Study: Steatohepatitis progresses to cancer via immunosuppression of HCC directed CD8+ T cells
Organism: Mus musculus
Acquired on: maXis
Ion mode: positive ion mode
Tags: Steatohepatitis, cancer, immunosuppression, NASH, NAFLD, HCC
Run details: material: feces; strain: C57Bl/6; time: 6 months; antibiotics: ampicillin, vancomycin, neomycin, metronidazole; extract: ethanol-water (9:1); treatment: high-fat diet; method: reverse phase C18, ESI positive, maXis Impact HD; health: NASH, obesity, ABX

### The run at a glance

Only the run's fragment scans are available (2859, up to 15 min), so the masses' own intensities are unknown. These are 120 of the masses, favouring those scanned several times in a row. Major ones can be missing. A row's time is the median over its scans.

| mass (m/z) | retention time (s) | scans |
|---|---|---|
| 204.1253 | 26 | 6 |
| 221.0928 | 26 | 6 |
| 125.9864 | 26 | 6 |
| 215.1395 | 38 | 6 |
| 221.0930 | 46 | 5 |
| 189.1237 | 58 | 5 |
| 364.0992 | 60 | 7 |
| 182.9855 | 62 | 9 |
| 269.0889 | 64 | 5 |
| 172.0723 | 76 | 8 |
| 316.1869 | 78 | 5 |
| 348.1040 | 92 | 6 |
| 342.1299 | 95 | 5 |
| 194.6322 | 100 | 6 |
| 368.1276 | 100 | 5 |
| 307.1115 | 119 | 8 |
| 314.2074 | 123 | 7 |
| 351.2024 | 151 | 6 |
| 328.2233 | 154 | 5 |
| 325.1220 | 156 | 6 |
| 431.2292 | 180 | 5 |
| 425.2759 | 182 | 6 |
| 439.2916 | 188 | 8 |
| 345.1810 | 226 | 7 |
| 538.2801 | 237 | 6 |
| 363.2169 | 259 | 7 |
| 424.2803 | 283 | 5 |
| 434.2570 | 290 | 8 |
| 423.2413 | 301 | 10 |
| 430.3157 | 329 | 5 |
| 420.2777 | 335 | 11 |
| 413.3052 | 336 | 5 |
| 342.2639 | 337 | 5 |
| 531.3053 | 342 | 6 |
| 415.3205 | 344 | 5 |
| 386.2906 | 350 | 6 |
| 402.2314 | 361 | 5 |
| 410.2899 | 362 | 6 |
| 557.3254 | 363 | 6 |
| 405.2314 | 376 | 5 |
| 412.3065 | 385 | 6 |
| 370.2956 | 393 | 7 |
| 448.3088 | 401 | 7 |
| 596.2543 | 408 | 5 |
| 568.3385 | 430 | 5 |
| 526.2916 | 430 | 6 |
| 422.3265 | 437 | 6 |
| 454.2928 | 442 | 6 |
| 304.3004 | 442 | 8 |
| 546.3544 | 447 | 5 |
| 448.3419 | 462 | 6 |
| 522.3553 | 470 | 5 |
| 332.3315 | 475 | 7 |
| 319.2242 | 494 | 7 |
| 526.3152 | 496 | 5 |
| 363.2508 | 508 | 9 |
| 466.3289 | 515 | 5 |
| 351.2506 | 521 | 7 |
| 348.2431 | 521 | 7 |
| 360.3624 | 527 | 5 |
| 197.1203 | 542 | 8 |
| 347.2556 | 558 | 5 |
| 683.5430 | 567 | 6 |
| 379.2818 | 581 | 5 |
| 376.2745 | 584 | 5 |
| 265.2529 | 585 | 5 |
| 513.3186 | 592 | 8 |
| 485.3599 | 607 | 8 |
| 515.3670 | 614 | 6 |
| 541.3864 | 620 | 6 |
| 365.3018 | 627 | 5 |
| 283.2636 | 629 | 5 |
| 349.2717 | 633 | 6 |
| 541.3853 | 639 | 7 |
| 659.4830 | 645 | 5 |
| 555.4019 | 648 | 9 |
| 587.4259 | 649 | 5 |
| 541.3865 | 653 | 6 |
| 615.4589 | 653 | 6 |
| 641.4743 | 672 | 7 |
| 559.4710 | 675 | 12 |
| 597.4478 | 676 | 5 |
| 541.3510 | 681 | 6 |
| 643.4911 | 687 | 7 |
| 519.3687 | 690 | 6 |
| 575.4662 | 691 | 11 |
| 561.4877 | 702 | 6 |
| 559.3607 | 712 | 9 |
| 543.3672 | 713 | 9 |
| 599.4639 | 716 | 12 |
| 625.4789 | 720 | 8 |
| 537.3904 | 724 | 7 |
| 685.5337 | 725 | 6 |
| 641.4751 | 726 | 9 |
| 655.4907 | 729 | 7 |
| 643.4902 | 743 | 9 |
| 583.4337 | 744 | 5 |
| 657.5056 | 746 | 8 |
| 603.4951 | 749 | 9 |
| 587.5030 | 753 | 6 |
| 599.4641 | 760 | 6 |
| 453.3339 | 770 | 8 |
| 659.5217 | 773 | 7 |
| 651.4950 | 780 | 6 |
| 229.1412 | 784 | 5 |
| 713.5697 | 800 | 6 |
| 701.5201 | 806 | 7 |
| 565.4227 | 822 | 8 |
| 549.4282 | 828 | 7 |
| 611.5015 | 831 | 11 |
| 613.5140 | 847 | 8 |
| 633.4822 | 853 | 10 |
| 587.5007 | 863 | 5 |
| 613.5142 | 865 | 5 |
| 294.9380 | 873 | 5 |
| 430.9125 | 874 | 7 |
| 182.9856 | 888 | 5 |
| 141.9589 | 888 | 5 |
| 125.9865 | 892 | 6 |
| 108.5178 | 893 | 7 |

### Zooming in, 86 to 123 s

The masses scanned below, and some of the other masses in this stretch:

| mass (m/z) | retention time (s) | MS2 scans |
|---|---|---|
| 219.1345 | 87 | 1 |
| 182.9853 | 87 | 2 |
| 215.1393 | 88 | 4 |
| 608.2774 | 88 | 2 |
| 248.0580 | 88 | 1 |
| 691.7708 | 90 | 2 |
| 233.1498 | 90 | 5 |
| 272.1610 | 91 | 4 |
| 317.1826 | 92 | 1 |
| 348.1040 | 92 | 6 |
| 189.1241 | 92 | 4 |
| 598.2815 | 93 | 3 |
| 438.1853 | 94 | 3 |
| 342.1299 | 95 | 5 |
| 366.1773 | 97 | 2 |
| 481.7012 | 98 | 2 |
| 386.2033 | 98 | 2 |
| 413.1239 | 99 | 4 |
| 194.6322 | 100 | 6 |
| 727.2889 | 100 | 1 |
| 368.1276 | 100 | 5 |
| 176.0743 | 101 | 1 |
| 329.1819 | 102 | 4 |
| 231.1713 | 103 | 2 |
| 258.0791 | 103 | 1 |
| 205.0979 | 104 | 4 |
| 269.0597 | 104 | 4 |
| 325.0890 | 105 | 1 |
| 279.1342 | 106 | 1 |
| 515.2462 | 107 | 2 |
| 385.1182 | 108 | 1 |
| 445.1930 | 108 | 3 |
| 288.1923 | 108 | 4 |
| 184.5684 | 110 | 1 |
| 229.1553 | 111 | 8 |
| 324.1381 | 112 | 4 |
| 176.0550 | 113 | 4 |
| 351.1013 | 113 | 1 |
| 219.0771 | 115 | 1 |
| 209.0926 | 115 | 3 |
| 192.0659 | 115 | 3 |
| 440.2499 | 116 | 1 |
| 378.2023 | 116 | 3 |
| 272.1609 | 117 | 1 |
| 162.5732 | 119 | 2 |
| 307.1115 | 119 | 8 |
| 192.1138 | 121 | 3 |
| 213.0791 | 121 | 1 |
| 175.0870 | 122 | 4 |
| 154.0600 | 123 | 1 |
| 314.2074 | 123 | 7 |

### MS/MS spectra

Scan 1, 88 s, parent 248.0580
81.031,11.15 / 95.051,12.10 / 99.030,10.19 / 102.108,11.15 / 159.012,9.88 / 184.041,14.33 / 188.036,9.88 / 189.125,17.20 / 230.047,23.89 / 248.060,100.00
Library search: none. No formula scored well. Neutral losses: H2O to 230.047, C2H4O2 to 188.036, CH2O2 + H2O to 184.041.

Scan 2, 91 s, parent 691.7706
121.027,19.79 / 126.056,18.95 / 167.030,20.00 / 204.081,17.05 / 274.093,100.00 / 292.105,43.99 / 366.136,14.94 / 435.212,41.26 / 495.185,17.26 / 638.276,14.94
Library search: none. No formula scored well.

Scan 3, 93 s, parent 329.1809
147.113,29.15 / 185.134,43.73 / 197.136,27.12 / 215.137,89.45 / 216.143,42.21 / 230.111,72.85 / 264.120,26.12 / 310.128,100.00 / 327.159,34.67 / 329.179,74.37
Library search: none. No formula scored well. By mass alone: 147.113 C6H15N2O2+.

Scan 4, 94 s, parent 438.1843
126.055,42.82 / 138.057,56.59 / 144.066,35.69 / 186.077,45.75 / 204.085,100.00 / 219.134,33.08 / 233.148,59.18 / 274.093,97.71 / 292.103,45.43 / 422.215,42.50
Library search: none. No formula scored well. By mass alone: 144.066 C6H10NO3+, 126.055 C6H8NO2+.

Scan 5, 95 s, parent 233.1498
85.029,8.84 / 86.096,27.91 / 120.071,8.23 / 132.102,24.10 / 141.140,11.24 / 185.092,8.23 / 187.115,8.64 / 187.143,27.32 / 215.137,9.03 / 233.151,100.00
Likely formula C10H20N2O4 ([M+H]+, ion C10H21N2O4+).

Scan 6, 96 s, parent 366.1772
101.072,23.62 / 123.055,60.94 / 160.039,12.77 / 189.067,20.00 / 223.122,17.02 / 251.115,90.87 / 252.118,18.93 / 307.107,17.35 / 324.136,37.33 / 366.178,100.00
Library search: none. No formula scored well.

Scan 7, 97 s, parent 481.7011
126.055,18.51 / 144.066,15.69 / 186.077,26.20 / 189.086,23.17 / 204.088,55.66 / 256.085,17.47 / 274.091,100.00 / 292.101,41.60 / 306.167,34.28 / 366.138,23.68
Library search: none. No formula scored well. By mass alone: 144.066 C6H10NO3+, 126.055 C6H8NO2+.

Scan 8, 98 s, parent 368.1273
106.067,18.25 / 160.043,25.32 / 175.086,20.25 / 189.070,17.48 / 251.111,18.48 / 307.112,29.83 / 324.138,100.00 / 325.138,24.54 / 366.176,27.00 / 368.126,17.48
[M+H]+ of C16H21N3O5S; a weak lead is CC1(C)SC(C(NC(=O)C(N)c2ccccc2)C(=O)O)NC1C(=O)O or something close to it. (p = 0.51).
Possible structures for C16H21N3O5S [M+H]+ (probability): CC1(C)SC(C(NC(=O)C(N)c2ccccc2)C(=O)O)NC1C(=O)O, p=0.37; CC(C)(S)C(NC=C(NC(=O)C(N)c1ccccc1)C(=O)O)C(=O)O, p=0.09; CC1(C)SC(C(NC(=O)C(N)c2ccccc2)C2OO2)NC1C(=O)O, p=0.04; not listed, p=0.50
Fragment ions: 160.043: C6H10NO2S+; 175.086: C10H11N2O+; 189.070: C15H9+; 307.112: C15H19N2O3S+ (CH3NO2 lost); 324.138: C15H22N3O3S+ (CO2 lost); 368.126: C16H22N3O5S+ precursor

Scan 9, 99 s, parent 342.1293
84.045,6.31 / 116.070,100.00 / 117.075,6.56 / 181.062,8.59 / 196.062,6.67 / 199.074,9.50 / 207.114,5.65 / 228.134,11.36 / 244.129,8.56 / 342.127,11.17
Best ion formula, uncertain: C14H20N3O7+. (p = 0.53).
Possible structures (probability): Glu-Asp-Pro, NC(CCC(=O)O)C(=O)NC(CC(=O)O)C(=O)N1CCCC1C(=O)O as [M+H-H2O]+, p=0.09; O=C(O)CC(NC(=O)C1CCC(=O)N1)C(=O)N1CCCC1C(=O)O as [M+H]+ (in silico), p=0.03; not listed, p=0.88
Fragment ions: 84.045: C4H6NO+; 116.070: C5H10NO2+; 181.062: C8H9N2O3+; 196.062: C9H10NO4+; 207.114: C11H15N2O2+; 228.134: C10H18N3O3+; 244.129: C10H18N3O4+ (C4H2O3 lost); 342.127: C14H20N3O7+ precursor

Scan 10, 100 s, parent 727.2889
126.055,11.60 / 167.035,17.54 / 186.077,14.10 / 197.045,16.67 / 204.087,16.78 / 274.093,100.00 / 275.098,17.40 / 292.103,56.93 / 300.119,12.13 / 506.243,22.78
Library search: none. No formula scored well. By mass alone: 126.055 C6H8NO2+.

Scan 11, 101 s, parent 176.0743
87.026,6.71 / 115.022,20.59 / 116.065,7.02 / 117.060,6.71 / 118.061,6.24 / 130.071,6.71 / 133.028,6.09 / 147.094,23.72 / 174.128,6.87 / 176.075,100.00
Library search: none. No formula scored well.

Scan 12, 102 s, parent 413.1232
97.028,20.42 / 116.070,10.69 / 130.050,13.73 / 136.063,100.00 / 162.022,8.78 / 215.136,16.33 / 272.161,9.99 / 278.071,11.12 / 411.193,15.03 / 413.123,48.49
Likely formula C15H20N6O6S ([M+H]+, ion C15H21N6O6S+). A better scan would help confirm this. (p = 0.93).
Possible structures for C15H20N6O6S [M+H]+ (probability): CC(=O)NC(CSCC1OC(n2cnc3c(N)ncnc32)C(O)C1O)C(=O)O (in silico), p=0.19; not listed, p=0.81
Fragment ions: 97.028: C5H5O2+; 116.070: C5H10NO2+; 130.050: C5H8NO3+; 136.063: C7H8N2O+•; 162.022: C5H8NO3S+; 278.071: C11H12N5O2S+; 413.123: C15H21N6O6S+ precursor

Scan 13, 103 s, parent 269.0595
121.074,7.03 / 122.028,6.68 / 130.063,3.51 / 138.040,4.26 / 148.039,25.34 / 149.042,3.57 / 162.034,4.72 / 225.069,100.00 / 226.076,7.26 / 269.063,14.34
Likely formula C11H12N2O4S ([M+H]+, ion C11H13N2O4S+). (p = 0.85). Likely class: Carboxylic acids and derivatives.
Fragment ions: 148.039: C8H6NO2+; 225.069: C10H13N2O2S+ (CO2 lost)

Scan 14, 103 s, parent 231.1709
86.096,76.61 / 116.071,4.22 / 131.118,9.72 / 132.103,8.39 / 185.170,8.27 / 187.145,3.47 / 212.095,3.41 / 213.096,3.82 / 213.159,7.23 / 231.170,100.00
Likely formula C11H22N2O3 ([M+H]+, ion C11H23N2O3+). (p = 0.93). Likely class: Carboxylic acids and derivatives. A better scan would help confirm this.
Fragment ions: 86.096: C5H12N+; 116.071: C5H10NO2+; 131.118: C6H15N2O+; 213.159: C11H21N2O2+ (H2O lost); 231.170: C11H23N2O3+ precursor

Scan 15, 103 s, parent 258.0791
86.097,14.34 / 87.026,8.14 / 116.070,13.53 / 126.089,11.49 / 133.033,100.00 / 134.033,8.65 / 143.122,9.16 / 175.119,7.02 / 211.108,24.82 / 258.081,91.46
Best ion formula, uncertain: C11H16NO4S+. (p = 0.58).
Fragment ions: 86.097: C5H12N+; 87.026: C4H7S+; 116.070: C5H10NO2+; 133.033: C5H9O2S+; 258.081: C11H16NO4S+ precursor

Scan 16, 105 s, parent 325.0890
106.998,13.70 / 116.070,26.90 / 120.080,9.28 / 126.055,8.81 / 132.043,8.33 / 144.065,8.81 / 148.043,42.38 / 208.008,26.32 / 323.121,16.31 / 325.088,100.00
Best ion formula, uncertain: C11H21N2O5S2+. A better scan would help confirm this.

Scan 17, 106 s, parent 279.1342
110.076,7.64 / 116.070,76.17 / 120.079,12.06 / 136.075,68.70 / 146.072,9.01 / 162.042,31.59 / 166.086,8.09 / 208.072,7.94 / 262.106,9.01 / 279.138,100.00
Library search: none. No formula scored well. By mass alone: 146.072 C8H8N3+.

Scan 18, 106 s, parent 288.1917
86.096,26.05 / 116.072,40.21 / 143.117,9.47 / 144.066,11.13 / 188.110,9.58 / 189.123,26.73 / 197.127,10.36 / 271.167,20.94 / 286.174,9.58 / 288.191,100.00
Best ion formula, uncertain: C13H26N3O4+.

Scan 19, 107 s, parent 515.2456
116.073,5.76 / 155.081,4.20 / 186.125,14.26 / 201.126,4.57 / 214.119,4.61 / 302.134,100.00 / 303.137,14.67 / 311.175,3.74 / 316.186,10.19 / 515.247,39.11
Likely formula C21H34N6O9 ([M+H]+, ion C21H35N6O9+). (p = 0.87).
Possible structures for C21H34N6O9 [M+H]+ (probability): CC(C)C(NC(=O)C(N)CC(N)=O)C(=O)N1CCCC1C(=O)NCC(=O)NC(CCC(=O)O)C(=O)O (in silico), p=0.13; not listed, p=0.87
Fragment ions: 155.081: C7H11N2O2+; 214.119: C9H16N3O3+; 302.134: C12H20N3O6+; 515.247: C21H35N6O9+ precursor

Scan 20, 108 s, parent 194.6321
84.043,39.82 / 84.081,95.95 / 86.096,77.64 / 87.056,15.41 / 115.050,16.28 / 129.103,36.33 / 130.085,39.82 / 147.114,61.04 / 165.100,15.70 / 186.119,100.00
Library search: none. No formula scored well.

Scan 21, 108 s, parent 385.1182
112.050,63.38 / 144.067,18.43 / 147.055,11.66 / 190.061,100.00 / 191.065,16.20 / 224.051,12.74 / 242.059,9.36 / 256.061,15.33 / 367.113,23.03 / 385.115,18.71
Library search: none. No formula scored well. By mass alone: 112.050 C4H6N3O+.

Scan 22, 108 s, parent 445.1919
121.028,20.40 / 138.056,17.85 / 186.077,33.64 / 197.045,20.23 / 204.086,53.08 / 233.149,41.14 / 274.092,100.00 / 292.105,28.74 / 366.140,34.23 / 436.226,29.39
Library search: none. No formula scored well.

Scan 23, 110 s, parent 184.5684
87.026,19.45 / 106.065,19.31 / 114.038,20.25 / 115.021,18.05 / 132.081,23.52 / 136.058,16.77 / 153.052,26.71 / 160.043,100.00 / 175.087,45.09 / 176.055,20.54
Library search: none. No formula scored well.

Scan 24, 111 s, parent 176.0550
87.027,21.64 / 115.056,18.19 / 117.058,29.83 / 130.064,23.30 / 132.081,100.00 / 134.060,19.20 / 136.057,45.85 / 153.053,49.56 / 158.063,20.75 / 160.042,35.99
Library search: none. No formula scored well.

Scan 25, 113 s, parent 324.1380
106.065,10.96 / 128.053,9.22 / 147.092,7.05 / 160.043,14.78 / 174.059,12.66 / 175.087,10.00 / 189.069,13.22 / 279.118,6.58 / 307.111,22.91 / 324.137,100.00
[M+H]+ of C15H21N3O3S; best candidate, uncertain: CC1(C)SC(CNC(=O)C(N)c2ccccc2)NC1C(=O)O. (p = 0.69).
Possible structures for C15H21N3O3S [M+H]+ (probability): CC1(C)SC(CNC(=O)C(N)c2ccccc2)NC1C(=O)O, p=0.69; not listed, p=0.31
Fragment ions: 106.065: C7H8N+; 128.053: C6H10NS+; 147.092: C9H11N2+; 160.043: C6H10NO2S+; 174.059: C7H12NO2S+; 175.087: C10H11N2O+; 189.069: C7H13N2O2S+; 307.111: C15H19N2O3S+ (NH3 lost); 324.137: C15H22N3O3S+ precursor

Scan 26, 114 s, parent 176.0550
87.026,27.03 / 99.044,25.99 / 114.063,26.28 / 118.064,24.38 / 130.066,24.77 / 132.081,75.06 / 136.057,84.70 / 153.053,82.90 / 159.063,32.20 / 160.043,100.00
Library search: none. No formula scored well. By mass alone: 130.066 C9H8N+. Often a marker: 130.066 (indole methylene); isomers are possible.

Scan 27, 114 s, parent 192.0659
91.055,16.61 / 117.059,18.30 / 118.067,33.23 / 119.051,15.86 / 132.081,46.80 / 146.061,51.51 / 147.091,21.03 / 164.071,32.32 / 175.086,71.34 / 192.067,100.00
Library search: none. No formula scored well. Neutral losses: CO to 164.071, CH2O2 to 146.061, C2H2O3 to 118.067. By mass alone: 132.081 C9H10N+.

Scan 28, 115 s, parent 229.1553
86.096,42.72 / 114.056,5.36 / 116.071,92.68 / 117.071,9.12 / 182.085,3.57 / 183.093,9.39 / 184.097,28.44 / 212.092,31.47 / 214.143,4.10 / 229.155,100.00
Likely formula C11H20N2O3 ([M+H]+, ion C11H21N2O3+). A better scan would help confirm this. (p = 0.83).
Fragment ions: 86.096: C5H12N+; 116.071: C5H10NO2+; 184.097: C9H14NO3+ (C2H7N lost); 229.155: C11H21N2O3+ precursor

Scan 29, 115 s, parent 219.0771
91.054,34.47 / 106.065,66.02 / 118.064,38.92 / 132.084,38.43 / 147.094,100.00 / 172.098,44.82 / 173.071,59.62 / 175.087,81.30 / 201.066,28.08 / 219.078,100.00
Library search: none. No formula scored well. Neutral losses: H2O to 201.066, CO2 to 175.087, CH2O2 to 173.071. By mass alone: 106.065 C7H8N+, 91.054 C7H7+. Often a marker: 91.054 (benzyl or tropylium); isomers are possible.

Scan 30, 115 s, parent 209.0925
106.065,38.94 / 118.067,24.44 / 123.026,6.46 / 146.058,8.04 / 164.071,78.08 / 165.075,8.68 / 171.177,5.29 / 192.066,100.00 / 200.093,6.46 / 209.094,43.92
Composition C10H13N2O3+; not identified further. A better scan would help confirm this. (p = 0.97).
Possible structures for C10H12N2O3 [M+H]+ (probability): 2-[[(2S)-2-amino-2-phenylacetyl]amino]acetic acid, NC(C(=O)NCC(=O)O)c1ccccc1, p=0.12; not listed, p=0.88
Fragment ions: 106.065: C7H8N+; 164.071: C9H10NO2+ (CH3NO lost); 192.066: C10H10NO3+ (NH3 lost); 209.094: C10H13N2O3+ precursor

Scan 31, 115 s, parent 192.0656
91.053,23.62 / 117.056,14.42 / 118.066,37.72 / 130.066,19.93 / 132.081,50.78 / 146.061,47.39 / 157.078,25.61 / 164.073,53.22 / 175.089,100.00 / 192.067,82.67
Best ion formula, uncertain: C10H10NO3+. A better scan would help confirm this.

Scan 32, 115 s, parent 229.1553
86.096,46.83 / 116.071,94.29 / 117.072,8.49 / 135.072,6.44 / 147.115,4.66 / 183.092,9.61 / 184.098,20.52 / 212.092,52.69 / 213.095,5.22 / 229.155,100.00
Likely formula C11H20N2O3 ([M+H]+, ion C11H21N2O3+). (p = 0.90). Likely class: Carboxylic acids and derivatives. A better scan would help confirm this.
Fragment ions: 86.096: C5H12N+; 116.071: C5H10NO2+; 229.155: C11H21N2O3+ precursor

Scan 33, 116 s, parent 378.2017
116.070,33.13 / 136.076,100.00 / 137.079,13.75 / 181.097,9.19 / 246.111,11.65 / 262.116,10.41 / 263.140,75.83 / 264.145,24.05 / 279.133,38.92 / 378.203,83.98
[M+H]+ of C19H27N3O5; a weak lead is Val-Tyr-Pro, CC(C)C(N)C(=O)NC(Cc1ccc(O)cc1)C(=O)N1CCCC1C(=O)O or something close to it. (p = 0.52). Likely class: Carboxylic acids and derivatives.
Possible structures for C19H27N3O5 [M+H]+ (probability): Val-Tyr-Pro, CC(C)C(N)C(=O)NC(Cc1ccc(O)cc1)C(=O)N1CCCC1C(=O)O, p=0.13; NCCCCC(=O)NC(Cc1ccc(O)cc1)C(=O)N1CCCC1C(=O)O (in silico), p=0.11; Tyr-Val-Pro, CC(C)C(NC(=O)C(N)Cc1ccc(O)cc1)C(=O)N1CCCC1C(=O)O, p=0.07; not listed, p=0.69
Fragment ions: 136.076: C8H10NO+; 181.097: C9H13N2O2+; 263.140: C14H19N2O3+; 279.133: C14H19N2O4+ (C5H9NO lost); 378.203: C19H28N3O5+ precursor

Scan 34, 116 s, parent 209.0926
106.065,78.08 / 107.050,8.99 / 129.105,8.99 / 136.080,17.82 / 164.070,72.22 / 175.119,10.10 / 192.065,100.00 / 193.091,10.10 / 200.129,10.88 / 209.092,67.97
[M+H]+ of C10H12N2O3; a weak lead is 2-[[(2S)-2-amino-2-phenylacetyl]amino]acetic acid, NC(C(=O)NCC(=O)O)c1ccccc1 or something close to it. (p = 0.62). Likely class: Carboxylic acids and derivatives. A better scan would help confirm this.
Fragment ions: 106.065: C7H8N+; 107.050: C7H7O+; 164.070: C9H10NO2+ (CH3NO lost); 192.065: C10H10NO3+ (NH3 lost); 209.092: C10H13N2O3+ precursor

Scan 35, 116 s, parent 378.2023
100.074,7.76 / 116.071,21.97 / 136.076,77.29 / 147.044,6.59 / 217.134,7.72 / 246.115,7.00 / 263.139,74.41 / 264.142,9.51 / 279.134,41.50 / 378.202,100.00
[M+H]+ of C19H27N3O5; a weak lead is Val-Tyr-Pro, CC(C)C(N)C(=O)NC(Cc1ccc(O)cc1)C(=O)N1CCCC1C(=O)O or something close to it. (p = 0.52).
Possible structures for C19H27N3O5 [M+H]+ (probability): Val-Tyr-Pro, CC(C)C(N)C(=O)NC(Cc1ccc(O)cc1)C(=O)N1CCCC1C(=O)O, p=0.13; NCCCCC(=O)NC(Cc1ccc(O)cc1)C(=O)N1CCCC1C(=O)O (in silico), p=0.11; Tyr-Val-Pro, CC(C)C(NC(=O)C(N)Cc1ccc(O)cc1)C(=O)N1CCCC1C(=O)O, p=0.07; not listed, p=0.69
Fragment ions: 116.071: C5H10NO2+; 136.076: C8H10NO+; 147.044: C9H7O2+; 217.134: C13H17N2O+; 263.139: C14H19N2O3+; 279.134: C14H19N2O4+ (C5H9NO lost); 378.202: C19H28N3O5+ precursor

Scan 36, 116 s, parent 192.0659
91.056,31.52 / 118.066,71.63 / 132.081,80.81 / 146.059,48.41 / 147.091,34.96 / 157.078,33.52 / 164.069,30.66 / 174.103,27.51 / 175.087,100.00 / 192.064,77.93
Elutes with scan 34, and together they fit one molecule, C10H12N2O3, as [M+H]+ there and [M+H-NH3]+ here. So this ion is probably C10H10NO3+.

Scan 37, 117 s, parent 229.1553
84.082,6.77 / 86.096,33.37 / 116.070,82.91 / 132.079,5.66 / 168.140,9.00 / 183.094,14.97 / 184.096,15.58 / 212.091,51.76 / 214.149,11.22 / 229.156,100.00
Likely formula C11H20N2O3 ([M+H]+, ion C11H21N2O3+). A better scan would help confirm this. (p = 0.90).
Fragment ions: 84.082: C5H10N+; 86.096: C5H12N+; 116.070: C5H10NO2+; 184.096: C9H14NO3+ (C2H7N lost); 229.156: C11H21N2O3+ precursor

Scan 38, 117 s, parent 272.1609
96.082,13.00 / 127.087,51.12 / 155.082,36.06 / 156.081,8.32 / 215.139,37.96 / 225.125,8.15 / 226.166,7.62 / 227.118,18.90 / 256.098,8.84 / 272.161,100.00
Best ion formula, uncertain: C12H22N3O4+. (p = 0.58).
Fragment ions: 127.087: C6H11N2O+; 155.082: C7H11N2O2+; 156.081: C11H10N+; 215.139: C10H19N2O3+ (C2H3NO lost); 272.161: C12H22N3O4+ precursor

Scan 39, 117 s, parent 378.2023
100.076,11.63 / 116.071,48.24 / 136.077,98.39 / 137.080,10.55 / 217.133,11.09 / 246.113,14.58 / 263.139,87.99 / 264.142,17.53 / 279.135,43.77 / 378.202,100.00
[M+H]+ of C19H27N3O5; a weak lead is Val-Tyr-Pro, CC(C)C(N)C(=O)NC(Cc1ccc(O)cc1)C(=O)N1CCCC1C(=O)O or something close to it. (p = 0.52).
Possible structures for C19H27N3O5 [M+H]+ (probability): Val-Tyr-Pro, CC(C)C(N)C(=O)NC(Cc1ccc(O)cc1)C(=O)N1CCCC1C(=O)O, p=0.13; NCCCCC(=O)NC(Cc1ccc(O)cc1)C(=O)N1CCCC1C(=O)O (in silico), p=0.11; Tyr-Val-Pro, CC(C)C(NC(=O)C(N)Cc1ccc(O)cc1)C(=O)N1CCCC1C(=O)O, p=0.07; not listed, p=0.69
Fragment ions: 100.076: C5H10NO+; 116.071: C5H10NO2+; 136.077: C8H10NO+; 217.133: C13H17N2O+; 246.113: C14H16NO3+; 263.139: C14H19N2O3+; 279.135: C14H19N2O4+ (C5H9NO lost); 378.202: C19H28N3O5+ precursor

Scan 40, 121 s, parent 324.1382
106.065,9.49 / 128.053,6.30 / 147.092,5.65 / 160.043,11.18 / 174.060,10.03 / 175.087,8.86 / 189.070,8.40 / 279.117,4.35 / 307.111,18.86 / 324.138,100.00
[M+H]+ of C15H21N3O3S, probably CC1(C)SC(CNC(=O)C(N)c2ccccc2)NC1C(=O)O. (p = 0.70). Likely class: Carboxylic acids and derivatives.
Possible structures for C15H21N3O3S [M+H]+ (probability): CC1(C)SC(CNC(=O)C(N)c2ccccc2)NC1C(=O)O, p=0.70; not listed, p=0.30
Fragment ions: 106.065: C7H8N+ (*C(N)c1ccccc1); 128.053: C6H10NS+; 147.092: C9H11N2+; 160.043: C6H10NO2S+ (*C1NC(C(=O)O)C(C)(C)S1); 175.087: C10H11N2O+; 189.070: C7H13N2O2S+ (*NCC1NC(C(=O)O)C(C)(C)S1); 279.117: C14H19N2O2S+ (CH3NO lost); 307.111: C15H19N2O3S+ (NH3 lost); 324.138: C15H22N3O3S+ precursor

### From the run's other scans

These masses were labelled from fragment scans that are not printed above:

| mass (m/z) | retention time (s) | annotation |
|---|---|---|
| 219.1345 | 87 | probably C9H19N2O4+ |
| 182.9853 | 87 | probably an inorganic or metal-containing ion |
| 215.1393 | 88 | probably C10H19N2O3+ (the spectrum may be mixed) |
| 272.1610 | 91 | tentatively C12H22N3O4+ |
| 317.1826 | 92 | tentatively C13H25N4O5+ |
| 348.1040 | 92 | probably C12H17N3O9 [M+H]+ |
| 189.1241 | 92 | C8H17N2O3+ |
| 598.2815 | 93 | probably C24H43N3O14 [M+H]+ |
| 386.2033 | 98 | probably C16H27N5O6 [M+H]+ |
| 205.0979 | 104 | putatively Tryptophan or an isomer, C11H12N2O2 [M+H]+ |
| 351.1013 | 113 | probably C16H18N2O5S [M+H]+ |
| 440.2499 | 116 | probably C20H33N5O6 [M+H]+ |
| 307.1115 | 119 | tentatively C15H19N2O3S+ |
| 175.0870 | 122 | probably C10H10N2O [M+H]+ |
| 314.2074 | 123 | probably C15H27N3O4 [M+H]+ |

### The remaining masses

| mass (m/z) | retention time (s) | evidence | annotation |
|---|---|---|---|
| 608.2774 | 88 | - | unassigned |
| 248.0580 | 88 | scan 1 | unassigned |
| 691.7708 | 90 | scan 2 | unassigned |
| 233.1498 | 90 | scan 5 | probably C10H20N2O4 [M+H]+ |
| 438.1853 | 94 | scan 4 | unassigned |
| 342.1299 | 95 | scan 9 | tentatively C14H20N3O7+ |
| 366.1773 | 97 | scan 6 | unassigned |
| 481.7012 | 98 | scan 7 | unassigned |
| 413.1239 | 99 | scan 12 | probably C15H20N6O6S [M+H]+ |
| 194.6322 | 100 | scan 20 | unassigned |
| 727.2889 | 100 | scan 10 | unassigned |
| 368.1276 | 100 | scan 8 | tentatively CC1(C)SC(C(NC(=O)C(N)c2ccccc2)C(=O)O)NC1C(=O)O or an isomer, C16H21N3O5S [M+H]+ |
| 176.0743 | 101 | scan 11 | unassigned |
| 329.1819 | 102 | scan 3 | unassigned |
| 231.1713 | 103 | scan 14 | probably C11H22N2O3 [M+H]+ |
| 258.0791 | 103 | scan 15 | tentatively C11H16NO4S+ |
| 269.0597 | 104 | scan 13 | probably C11H12N2O4S [M+H]+ |
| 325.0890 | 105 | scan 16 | tentatively C11H21N2O5S2+ |
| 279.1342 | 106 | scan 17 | unassigned |
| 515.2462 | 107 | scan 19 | probably C21H34N6O9 [M+H]+ |
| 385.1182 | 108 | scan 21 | unassigned |
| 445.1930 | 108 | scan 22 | unassigned |
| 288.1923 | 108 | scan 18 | tentatively C13H26N3O4+ |
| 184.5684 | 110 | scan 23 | unassigned |
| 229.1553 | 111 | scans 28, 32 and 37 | probably C11H20N2O3 [M+H]+ |
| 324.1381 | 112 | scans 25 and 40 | likely CC1(C)SC(CNC(=O)C(N)c2ccccc2)NC1C(=O)O, C15H21N3O3S [M+H]+ |
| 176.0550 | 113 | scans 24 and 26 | unassigned |
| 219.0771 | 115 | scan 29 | unassigned |
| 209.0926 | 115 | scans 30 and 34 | tentatively 2-[[(2S)-2-amino-2-phenylacetyl]amino]acetic acid or an isomer, C10H12N2O3 [M+H]+ |
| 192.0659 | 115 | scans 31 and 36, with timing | probably [M+H-NH3]+ of the molecule that gives 209.0926 (C10H12N2O3) |
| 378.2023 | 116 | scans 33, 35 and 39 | tentatively Val-Tyr-Pro or an isomer, C19H27N3O5 [M+H]+ |
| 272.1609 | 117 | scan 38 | tentatively C12H22N3O4+ |
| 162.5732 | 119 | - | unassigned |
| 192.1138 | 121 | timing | probably [M+NH4]+ of the molecule that gives 175.0870 (C10H10N2O) |
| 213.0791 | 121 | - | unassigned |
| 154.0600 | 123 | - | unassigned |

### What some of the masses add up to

- At 115 s, 2 masses probably come from one molecule, tentatively 2-[[(2S)-2-amino-2-phenylacetyl]amino]acetic acid or an isomer (C10H12N2O3): 209.0926 [M+H]+ and 192.0659 [M+H-NH3]+.
- At 122 s, 2 masses probably come from one molecule, C10H10N2O: 175.0870 [M+H]+ and 192.1138 [M+NH4]+.